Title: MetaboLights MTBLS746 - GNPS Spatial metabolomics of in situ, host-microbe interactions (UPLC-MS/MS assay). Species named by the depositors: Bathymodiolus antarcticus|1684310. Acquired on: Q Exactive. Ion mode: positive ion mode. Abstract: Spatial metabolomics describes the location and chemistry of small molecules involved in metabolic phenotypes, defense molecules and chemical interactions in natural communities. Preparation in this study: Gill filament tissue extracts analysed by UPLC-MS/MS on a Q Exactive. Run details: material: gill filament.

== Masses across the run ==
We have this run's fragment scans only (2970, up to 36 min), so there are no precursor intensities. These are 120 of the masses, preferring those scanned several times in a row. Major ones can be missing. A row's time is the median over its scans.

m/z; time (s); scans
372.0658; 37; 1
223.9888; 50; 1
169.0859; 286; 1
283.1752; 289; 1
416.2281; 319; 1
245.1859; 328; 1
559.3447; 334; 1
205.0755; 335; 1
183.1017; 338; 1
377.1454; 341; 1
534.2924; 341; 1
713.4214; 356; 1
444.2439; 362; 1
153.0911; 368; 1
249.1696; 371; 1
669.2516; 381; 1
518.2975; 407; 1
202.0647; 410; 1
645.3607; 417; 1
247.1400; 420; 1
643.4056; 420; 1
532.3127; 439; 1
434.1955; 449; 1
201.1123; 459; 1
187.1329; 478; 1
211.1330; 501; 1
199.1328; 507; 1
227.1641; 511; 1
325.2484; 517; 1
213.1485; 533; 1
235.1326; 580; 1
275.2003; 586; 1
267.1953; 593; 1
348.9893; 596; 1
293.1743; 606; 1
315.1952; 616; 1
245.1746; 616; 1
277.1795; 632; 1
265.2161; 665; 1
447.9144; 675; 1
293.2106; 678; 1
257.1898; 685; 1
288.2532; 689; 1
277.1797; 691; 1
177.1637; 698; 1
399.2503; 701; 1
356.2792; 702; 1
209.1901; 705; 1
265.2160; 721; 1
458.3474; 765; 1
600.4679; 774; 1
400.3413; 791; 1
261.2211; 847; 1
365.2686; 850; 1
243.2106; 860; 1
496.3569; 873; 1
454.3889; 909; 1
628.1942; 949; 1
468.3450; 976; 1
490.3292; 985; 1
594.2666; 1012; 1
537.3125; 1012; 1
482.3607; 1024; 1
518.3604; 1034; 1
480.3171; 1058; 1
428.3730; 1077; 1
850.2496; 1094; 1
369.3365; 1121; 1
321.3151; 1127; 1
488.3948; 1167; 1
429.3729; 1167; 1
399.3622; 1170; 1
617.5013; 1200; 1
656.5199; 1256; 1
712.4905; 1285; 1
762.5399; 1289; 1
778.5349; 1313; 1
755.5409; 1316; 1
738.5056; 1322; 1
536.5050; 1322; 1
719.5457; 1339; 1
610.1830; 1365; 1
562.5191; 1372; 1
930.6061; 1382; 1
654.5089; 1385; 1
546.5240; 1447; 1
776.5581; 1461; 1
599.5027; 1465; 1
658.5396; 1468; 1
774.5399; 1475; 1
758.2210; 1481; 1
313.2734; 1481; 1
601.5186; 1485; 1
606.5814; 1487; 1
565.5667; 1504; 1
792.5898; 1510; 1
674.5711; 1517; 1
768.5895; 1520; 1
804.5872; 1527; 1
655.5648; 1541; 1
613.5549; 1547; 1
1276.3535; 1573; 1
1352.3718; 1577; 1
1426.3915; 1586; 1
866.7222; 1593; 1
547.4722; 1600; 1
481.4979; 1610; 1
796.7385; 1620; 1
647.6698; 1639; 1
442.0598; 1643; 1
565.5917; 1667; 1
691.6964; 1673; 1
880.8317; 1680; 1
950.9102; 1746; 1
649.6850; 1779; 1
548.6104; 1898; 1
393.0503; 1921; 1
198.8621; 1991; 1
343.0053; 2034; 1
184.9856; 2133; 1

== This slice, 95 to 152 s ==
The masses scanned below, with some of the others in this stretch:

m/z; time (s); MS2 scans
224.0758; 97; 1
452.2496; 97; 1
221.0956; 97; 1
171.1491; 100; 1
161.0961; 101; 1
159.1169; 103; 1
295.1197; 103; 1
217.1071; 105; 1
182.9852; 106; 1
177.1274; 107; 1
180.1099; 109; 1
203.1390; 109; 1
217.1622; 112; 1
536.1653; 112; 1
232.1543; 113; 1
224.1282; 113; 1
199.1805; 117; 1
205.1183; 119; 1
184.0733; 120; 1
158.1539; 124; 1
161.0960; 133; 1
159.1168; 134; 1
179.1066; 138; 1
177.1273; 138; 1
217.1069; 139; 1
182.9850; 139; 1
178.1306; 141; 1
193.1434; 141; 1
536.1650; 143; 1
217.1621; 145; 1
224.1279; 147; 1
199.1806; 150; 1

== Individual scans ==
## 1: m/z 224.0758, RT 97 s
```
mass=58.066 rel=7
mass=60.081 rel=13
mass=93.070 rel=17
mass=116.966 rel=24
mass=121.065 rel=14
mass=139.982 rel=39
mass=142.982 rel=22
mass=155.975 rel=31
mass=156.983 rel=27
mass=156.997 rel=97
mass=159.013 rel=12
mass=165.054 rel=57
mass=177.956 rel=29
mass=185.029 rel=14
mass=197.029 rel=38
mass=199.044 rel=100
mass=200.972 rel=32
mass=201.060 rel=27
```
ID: Fragments with one fitting formula: 121.065 C8H9O+, 93.070 C7H9+, 60.081 C3H10N+.

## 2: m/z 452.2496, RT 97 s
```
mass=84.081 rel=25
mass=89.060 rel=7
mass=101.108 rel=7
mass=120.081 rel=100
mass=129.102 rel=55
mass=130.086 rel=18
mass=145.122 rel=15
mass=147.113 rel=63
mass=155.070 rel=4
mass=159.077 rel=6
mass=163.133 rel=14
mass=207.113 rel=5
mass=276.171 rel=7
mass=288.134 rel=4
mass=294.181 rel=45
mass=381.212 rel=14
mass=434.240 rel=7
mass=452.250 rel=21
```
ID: Likely formula C21H33N5O6 ([M+H]+, ion C21H34N5O6+).
Possible structures for C21H33N5O6 [M+H]+ (probability): CC(N)C(=O)NC(CO)C(=O)NC(Cc1ccccc1)C(=O)NC(CCCCN)C(=O)O (in silico) 22%; something else 78%
Assigned peaks: 452.250 C21H34N5O6+ (precursor); 288.134 C15H18N3O3+ (C6H16N2O3 lost); 276.171 C15H22N3O2+ (C6H12N2O4 lost); 207.113 C11H15N2O2+; 163.133 C8H19O3+; 159.077 C6H11N2O3+; 155.070 C8H11O3+; 147.113 C6H15N2O2+; 145.122 C8H17O2+; 130.086 C6H12NO2+; 129.102 C6H13N2O+; 120.081 C8H10N+; 101.108 C5H13N2+; 84.081 C5H10N+

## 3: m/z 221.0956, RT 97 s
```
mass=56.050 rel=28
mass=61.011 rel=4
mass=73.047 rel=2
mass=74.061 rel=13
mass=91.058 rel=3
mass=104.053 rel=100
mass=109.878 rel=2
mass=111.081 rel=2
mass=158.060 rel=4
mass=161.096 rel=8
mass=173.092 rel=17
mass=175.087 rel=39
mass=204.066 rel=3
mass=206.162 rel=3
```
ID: Likely formula C8H16N2O3S ([M+H]+, ion C8H17N2O3S+). Likely class: Carboxylic acids and derivatives.
Assigned peaks: 173.092 C7H13N2O3+ (CH4S lost); 104.053 C4H10NS+ (C4H7NO3 lost); 74.061 C3H8NO+ (C5H9NO2S lost); 56.050 C3H6N+ (C5H11NO3S lost)

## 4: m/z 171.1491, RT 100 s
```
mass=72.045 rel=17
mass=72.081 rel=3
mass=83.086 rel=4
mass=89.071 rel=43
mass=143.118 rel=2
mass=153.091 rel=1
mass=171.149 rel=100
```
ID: Likely formula C9H18N2O ([M+H]+, ion C9H19N2O+).
Possible structures for C9H18N2O [M+H]+ (probability): 3-Cyclohexyl-1,1-dimethylurea, CN(C)C(=O)NC1CCCCC1 14%; something else 86%
Assigned peaks: 171.149 C9H19N2O+ (precursor); 89.071 C3H9N2O+ (C6H10 lost); 83.086 C6H11+ (C3H8N2O lost); 72.081 C4H10N+ (C5H9NO lost); 72.045 C3H6NO+ (C6H13N lost)

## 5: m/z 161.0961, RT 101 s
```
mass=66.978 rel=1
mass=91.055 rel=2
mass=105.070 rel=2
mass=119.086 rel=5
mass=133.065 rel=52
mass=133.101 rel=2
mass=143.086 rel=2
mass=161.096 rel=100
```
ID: The ion is C11H13O+.
Assigned peaks: 161.096 C11H13O+ (precursor); 133.065 C9H9O+ (C2H4 lost); 119.086 C9H11+ (C2H2O lost)

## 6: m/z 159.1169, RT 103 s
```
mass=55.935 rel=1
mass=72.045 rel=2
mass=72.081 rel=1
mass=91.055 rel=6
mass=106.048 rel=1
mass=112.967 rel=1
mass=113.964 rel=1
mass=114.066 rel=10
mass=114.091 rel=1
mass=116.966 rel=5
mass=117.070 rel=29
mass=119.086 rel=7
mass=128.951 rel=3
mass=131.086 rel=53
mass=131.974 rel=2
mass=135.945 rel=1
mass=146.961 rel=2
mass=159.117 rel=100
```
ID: The ion is C12H15+.
Assigned peaks: 159.117 C12H15+ (precursor); 131.086 C10H11+ (C2H4 lost); 119.086 C9H11+ (C3H4 lost); 117.070 C9H9+ (C3H6 lost); 91.055 C7H7+ (C5H8 lost)

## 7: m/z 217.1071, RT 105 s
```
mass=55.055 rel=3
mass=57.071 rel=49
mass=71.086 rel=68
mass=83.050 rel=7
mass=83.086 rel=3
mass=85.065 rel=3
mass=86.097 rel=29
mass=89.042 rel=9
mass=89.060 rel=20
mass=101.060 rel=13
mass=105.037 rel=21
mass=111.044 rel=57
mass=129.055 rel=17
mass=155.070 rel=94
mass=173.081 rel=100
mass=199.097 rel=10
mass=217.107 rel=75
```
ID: Losses from the precursor: H2O to 199.097. Fragments with one fitting formula: 129.055 C6H9O3+, 111.044 C6H7O2+, 101.060 C5H9O2+, 89.060 C4H9O2+, 86.097 C5H12N+, 83.050 C5H7O+, 71.086 C5H11+.

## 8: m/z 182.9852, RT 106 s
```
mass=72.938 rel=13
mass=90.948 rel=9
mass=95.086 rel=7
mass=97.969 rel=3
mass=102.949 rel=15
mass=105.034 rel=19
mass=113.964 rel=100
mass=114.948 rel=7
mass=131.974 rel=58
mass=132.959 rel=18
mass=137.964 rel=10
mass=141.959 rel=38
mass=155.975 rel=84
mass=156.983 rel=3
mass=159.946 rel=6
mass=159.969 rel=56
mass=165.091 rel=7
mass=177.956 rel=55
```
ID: Reads as inorganic or metal-containing ion.

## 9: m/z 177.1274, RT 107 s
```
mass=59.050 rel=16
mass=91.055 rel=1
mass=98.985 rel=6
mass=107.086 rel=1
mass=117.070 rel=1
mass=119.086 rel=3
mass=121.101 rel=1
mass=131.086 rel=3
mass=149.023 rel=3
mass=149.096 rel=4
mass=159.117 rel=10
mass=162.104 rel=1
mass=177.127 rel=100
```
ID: The ion is C12H17O+.
Assigned peaks: 177.127 C12H17O+ (precursor); 159.117 C12H15+ (H2O lost); 149.096 C10H13O+ (C2H4 lost); 131.086 C10H11+ (C2H6O lost); 121.101 C9H13+ (C3H4O lost); 119.086 C9H11+ (C3H6O lost); 117.070 C9H9+ (C3H8O lost); 91.055 C7H7+ (C5H10O lost); 59.050 C3H7O+ (C9H10 lost)

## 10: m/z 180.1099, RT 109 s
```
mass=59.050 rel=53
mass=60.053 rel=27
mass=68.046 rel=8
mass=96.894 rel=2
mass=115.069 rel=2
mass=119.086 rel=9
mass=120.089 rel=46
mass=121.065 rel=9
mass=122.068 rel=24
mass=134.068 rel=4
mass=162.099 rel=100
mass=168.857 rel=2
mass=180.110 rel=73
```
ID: The ion is C11H15O2+. The selected precursor is its M+1 isotope peak.

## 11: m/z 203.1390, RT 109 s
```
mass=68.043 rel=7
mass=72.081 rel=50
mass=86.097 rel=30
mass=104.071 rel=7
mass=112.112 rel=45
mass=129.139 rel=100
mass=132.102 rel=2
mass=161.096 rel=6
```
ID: The ion is C9H19N2O3+.
Assigned peaks: 129.139 C7H17N2+ (C2H2O3 lost); 112.112 C7H14N+ (C2H5NO3 lost); 104.071 C4H10NO2+ (C5H9NO lost); 86.097 C5H12N+ (C4H7NO3 lost); 72.081 C4H10N+ (C5H9NO3 lost)

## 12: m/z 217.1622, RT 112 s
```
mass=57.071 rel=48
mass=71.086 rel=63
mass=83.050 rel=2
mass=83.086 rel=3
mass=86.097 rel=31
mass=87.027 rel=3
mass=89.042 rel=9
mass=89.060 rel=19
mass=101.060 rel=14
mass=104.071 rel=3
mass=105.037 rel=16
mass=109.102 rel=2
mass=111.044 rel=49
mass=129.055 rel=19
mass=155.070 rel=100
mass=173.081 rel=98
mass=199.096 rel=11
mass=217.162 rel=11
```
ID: Fragments with one fitting formula: 71.086 C5H11+.

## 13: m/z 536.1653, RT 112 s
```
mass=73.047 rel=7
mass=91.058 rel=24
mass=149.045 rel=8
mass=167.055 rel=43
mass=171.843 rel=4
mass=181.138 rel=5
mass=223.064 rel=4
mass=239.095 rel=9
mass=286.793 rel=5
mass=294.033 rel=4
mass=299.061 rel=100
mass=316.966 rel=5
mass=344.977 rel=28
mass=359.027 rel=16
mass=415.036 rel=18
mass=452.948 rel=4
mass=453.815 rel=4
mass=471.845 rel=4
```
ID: Reads as siloxane background ion.

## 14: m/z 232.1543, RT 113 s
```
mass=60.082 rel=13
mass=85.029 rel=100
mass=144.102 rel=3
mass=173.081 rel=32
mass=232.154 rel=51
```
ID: C11H22NO4, seen as [M]+: CAR 4:0.
Assigned peaks: 232.154 C11H22NO4+ (precursor); 173.081 C8H13O4+ (C3H9N lost); 144.102 C7H14NO2+ (C4H8O2 lost); 85.029 C4H5O2+ (C7H17NO2 lost); 60.082 C3H10N+ (C8H12O4 lost)

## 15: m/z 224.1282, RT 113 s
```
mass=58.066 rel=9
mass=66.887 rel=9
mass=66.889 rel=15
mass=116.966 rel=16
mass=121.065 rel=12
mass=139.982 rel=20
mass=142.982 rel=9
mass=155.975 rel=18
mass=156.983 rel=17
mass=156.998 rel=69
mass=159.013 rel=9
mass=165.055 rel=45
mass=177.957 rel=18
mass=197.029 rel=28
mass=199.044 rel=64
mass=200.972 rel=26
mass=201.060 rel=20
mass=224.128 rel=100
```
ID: Tentative composition C12H18NO3+. This spectrum alone may not be enough to confirm it. Much of the strong signal is not assigned to this ion.

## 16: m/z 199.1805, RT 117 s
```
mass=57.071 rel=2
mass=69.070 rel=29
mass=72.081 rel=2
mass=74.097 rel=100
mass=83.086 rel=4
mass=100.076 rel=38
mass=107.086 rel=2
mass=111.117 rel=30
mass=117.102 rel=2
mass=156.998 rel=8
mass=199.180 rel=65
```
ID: Likely formula C11H22N2O ([M+H]+, ion C11H23N2O+).
Possible structures for C11H22N2O [M+H]+ (probability): 3-cyclohexyl-1,1-diethylurea, CCN(CC)C(=O)NC1CCCCC1 15%; something else 85%
Assigned peaks: 199.180 C11H23N2O+ (precursor); 111.117 C8H15+ (C3H8N2O lost); 100.076 C5H10NO+ (C6H13N lost); 83.086 C6H11+ (C5H12N2O lost); 74.097 C4H12N+ (C7H11NO lost); 69.070 C5H9+ (C6H14N2O lost)

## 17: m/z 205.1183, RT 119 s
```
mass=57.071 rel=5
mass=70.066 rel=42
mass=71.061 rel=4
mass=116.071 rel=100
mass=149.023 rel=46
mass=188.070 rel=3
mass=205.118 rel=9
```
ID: Likely formula C8H16N2O4 ([M+H]+, ion C8H17N2O4+). Likely class: Carboxylic acids and derivatives.
Assigned peaks: 205.118 C8H17N2O4+ (precursor); 116.071 C5H10NO2+ (C3H7NO2 lost); 70.066 C4H8N+ (C4H9NO4 lost); 57.071 C4H9+ (C4H8N2O4 lost)

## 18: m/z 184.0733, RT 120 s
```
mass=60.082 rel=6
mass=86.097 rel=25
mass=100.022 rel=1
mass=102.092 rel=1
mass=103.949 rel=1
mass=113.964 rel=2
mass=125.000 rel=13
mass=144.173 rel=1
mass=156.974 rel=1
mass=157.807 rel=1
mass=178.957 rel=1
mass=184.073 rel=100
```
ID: The ion is C5H15NO4P+.
Possible structures for C5H14NO4P [M]+ (probability): Phosphocholine, C[N+](C)(C)CCOP(=O)([O-])O 47%; something else 53%
Assigned peaks: 184.073 C5H15NO4P+ (precursor); 125.000 C2H6O4P+ (C3H9N lost); 86.097 C5H12N+ (H3PO4 lost); 60.082 C3H10N+ (C2H5O4P lost)

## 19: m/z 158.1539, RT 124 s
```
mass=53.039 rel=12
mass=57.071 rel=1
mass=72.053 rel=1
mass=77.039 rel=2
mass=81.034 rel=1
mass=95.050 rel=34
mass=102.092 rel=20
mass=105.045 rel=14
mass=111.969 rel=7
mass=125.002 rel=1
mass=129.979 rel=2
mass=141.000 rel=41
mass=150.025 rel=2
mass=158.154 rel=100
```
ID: Likely formula C9H19NO ([M+H]+, ion C9H20NO+).

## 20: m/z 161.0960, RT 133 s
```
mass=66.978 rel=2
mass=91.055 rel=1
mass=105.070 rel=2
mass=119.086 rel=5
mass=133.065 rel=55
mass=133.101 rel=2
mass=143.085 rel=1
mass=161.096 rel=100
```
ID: The ion is C11H13O+.
Assigned peaks: 161.096 C11H13O+ (precursor); 133.065 C9H9O+ (C2H4 lost); 119.086 C9H11+ (C2H2O lost)

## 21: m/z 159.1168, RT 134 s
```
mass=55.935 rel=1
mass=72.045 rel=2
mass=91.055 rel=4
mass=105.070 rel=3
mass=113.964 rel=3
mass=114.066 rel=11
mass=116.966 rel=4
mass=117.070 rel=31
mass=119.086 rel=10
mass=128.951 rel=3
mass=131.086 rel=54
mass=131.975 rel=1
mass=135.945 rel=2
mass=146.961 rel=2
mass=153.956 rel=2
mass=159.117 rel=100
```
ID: The ion is C12H15+.
Assigned peaks: 159.117 C12H15+ (precursor); 131.086 C10H11+ (C2H4 lost); 119.086 C9H11+ (C3H4 lost); 117.070 C9H9+ (C3H6 lost); 105.070 C8H9+ (C4H6 lost); 91.055 C7H7+ (C5H8 lost)

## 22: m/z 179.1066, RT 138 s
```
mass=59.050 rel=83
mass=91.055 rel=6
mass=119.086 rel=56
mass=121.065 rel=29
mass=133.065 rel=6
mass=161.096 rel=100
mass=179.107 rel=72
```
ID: Likely formula C11H14O2 ([M+H]+, ion C11H15O2+).
Possible structures for C11H14O2 [M+H]+ (probability): 1-[4-(2-hydroxypropan-2-yl)phenyl]ethanone, CC(=O)c1ccc(C(C)(C)O)cc1 31%; 1-[3-(2-hydroxypropan-2-yl)phenyl]ethanone, CC(=O)c1cccc(C(C)(C)O)c1 8%; something else 61%
Assigned peaks: 179.107 C11H15O2+ (precursor); 161.096 C11H13O+ (H2O lost); 133.065 C9H9O+ (C2H6O lost); 121.065 C8H9O+ (C3H6O lost); 119.086 C9H11+ (C2H4O2 lost); 91.055 C7H7+ (C4H8O2 lost); 59.050 C3H7O+ (C8H8O lost)

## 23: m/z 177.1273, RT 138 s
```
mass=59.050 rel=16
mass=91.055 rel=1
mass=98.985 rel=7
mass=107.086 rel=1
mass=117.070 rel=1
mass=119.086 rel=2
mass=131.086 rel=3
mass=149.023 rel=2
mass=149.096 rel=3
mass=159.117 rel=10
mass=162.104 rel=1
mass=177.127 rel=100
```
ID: The ion is C12H17O+.
Assigned peaks: 177.127 C12H17O+ (precursor); 159.117 C12H15+ (H2O lost); 149.096 C10H13O+ (C2H4 lost); 131.086 C10H11+ (C2H6O lost); 119.086 C9H11+ (C3H6O lost); 117.070 C9H9+ (C3H8O lost); 107.086 C8H11+ (C4H6O lost); 91.055 C7H7+ (C5H10O lost); 59.050 C3H7O+ (C9H10 lost)

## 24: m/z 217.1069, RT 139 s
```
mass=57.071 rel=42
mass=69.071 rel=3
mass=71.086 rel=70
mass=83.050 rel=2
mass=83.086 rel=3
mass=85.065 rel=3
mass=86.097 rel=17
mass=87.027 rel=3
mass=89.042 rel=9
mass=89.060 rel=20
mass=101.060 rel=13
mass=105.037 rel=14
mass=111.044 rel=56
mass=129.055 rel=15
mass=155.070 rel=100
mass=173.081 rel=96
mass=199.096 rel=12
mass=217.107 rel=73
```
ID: The ion is best explained as C10H17O5+.
Assigned peaks: 217.107 C10H17O5+ (precursor); 199.096 C10H15O4+ (H2O lost); 173.081 C8H13O4+ (C2H4O lost); 155.070 C8H11O3+ (C2H6O2 lost); 129.055 C6H9O3+ (C4H8O2 lost); 111.044 C6H7O2+ (C4H10O3 lost); 101.060 C5H9O2+ (C5H8O3 lost); 89.060 C4H9O2+ (C6H8O3 lost); 71.086 C5H11+ (C5H6O5 lost); 57.071 C4H9+ (C6H8O5 lost)

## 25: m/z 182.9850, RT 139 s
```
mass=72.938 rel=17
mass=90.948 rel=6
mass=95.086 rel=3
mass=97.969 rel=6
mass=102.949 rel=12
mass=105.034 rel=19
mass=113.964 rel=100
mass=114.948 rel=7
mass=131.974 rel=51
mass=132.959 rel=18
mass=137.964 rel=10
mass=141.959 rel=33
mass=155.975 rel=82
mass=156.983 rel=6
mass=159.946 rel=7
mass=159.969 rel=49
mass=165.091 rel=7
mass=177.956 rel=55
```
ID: Reads as inorganic or metal-containing ion.

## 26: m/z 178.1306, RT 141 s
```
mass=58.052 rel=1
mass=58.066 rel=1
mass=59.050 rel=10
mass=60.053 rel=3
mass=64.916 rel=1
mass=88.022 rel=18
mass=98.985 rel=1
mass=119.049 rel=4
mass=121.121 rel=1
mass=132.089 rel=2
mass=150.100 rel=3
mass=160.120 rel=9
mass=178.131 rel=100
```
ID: The ion is C12H17O+. The selected precursor is its M+1 isotope peak.

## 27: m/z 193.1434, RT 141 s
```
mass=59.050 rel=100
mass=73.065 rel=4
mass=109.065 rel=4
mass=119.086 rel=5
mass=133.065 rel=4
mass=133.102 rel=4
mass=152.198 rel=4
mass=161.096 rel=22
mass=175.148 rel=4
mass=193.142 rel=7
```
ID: Likely formula C9H20O4 ([M+H]+, ion C9H21O4+). Likely class: Organooxygen compounds.
Possible structures for C9H20O4 [M+H]+ (probability): 2-[2-(2-hydroxypropoxy)propoxy]propan-1-ol, CC(O)COC(C)COC(C)CO 22%; 3-[3-(3-hydroxypropoxy)propoxy]propan-1-ol, OCCCOCCCOCCCO 8%; 1-[2-(2-hydroxypropoxy)propoxy]propan-2-ol, CC(O)COCC(C)OCC(C)O 3%; something else 67%
Assigned peaks: 59.050 C3H7O+ (C6H14O3 lost)

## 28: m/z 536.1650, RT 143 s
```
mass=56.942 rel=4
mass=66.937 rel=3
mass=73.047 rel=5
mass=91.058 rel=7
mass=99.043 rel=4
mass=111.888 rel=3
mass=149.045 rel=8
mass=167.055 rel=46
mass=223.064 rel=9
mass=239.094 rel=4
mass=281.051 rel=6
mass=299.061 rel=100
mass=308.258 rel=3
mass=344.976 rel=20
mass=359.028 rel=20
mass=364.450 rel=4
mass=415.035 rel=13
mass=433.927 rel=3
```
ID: Reads as siloxane background ion.

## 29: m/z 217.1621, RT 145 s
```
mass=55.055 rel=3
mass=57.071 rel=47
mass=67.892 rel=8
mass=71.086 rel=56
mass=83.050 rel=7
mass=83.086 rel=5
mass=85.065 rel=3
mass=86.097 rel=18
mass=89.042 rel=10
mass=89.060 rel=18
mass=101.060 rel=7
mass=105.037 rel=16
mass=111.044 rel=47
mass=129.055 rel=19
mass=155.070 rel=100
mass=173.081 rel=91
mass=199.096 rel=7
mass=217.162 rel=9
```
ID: Fragments with one fitting formula: 83.086 C6H11+, 71.086 C5H11+.

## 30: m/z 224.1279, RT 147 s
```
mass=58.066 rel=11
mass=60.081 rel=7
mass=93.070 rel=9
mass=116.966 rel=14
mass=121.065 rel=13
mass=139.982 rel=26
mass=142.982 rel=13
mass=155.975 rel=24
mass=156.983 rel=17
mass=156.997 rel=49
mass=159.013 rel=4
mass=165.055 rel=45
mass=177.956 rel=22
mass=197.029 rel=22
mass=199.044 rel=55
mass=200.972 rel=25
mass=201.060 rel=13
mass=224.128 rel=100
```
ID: Tentative composition C12H18NO3+. This spectrum alone may not be enough to confirm it. Much of the strong signal is not assigned to this ion.

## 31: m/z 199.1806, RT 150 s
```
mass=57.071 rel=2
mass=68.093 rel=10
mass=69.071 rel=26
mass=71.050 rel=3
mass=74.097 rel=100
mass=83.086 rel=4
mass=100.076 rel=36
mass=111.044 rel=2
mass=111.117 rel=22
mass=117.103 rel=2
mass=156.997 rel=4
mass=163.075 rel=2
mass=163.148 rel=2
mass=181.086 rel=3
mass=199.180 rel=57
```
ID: Likely formula C11H22N2O ([M+H]+, ion C11H23N2O+). Likely class: Organic carbonic acids and derivatives.
Possible structures for C11H22N2O [M+H]+ (probability): 3-cyclohexyl-1,1-diethylurea, CCN(CC)C(=O)NC1CCCCC1 16%; something else 84%
Assigned peaks: 199.180 C11H23N2O+ (precursor); 111.117 C8H15+ (C3H8N2O lost); 100.076 C5H10NO+ (C6H13N lost); 74.097 C4H12N+ (C7H11NO lost); 69.071 C5H9+ (C6H14N2O lost)

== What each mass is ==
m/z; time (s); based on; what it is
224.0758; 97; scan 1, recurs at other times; unknown (perhaps background, or a peak's tail)
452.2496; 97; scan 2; probably C21H33N5O6 [M+H]+
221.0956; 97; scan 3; probably C8H16N2O3S [M+H]+
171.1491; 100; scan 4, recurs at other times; probably C9H18N2O [M+H]+ (perhaps background, or a peak's tail)
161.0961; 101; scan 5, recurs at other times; C11H13O+ (perhaps background, or a peak's tail)
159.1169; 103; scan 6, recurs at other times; C12H15+ (perhaps background, or a peak's tail)
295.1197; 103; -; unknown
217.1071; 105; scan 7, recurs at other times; unknown (perhaps background, or a peak's tail)
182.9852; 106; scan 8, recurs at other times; probably an inorganic or metal-containing ion (perhaps background, or a peak's tail)
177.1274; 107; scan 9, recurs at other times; C12H17O+ (perhaps background, or a peak's tail)
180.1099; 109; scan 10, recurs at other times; perhaps an isotope peak of C11H15O2+ (perhaps background, or a peak's tail)
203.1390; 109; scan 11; C9H19N2O3+
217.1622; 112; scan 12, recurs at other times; unknown (perhaps background, or a peak's tail)
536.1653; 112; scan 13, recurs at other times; probably a siloxane background ion (perhaps background, or a peak's tail)
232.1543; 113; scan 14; putatively CAR 4:0, C11H22NO4 [M]+
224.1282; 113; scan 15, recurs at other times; tentatively C12H18NO3+ (the spectrum may be mixed) (perhaps background, or a peak's tail)
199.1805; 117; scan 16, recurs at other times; probably C11H22N2O [M+H]+ (perhaps background, or a peak's tail)
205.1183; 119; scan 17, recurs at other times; probably C8H16N2O4 [M+H]+ (perhaps background, or a peak's tail)
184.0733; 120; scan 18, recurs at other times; C5H15NO4P+ (perhaps background, or a peak's tail)
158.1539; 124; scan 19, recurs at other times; probably C9H19NO [M+H]+ (perhaps background, or a peak's tail)
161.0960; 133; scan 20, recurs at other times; C11H13O+ (perhaps background, or a peak's tail)
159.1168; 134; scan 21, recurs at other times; C12H15+ (perhaps background, or a peak's tail)
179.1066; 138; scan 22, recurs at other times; probably C11H14O2 [M+H]+ (perhaps background, or a peak's tail)
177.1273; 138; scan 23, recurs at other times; C12H17O+ (perhaps background, or a peak's tail)
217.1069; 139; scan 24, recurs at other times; C10H17O5+ (perhaps background, or a peak's tail)
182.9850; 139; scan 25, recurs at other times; probably an inorganic or metal-containing ion (perhaps background, or a peak's tail)
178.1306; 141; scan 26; perhaps an isotope peak of C12H17O+
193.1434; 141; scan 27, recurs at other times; probably C9H20O4 [M+H]+ (perhaps background, or a peak's tail)
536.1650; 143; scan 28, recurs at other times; probably a siloxane background ion (perhaps background, or a peak's tail)
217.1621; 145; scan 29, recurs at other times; unknown (perhaps background, or a peak's tail)
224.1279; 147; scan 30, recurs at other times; tentatively C12H18NO3+ (the spectrum may be mixed) (perhaps background, or a peak's tail)
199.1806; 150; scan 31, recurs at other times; probably C11H22N2O [M+H]+ (perhaps background, or a peak's tail)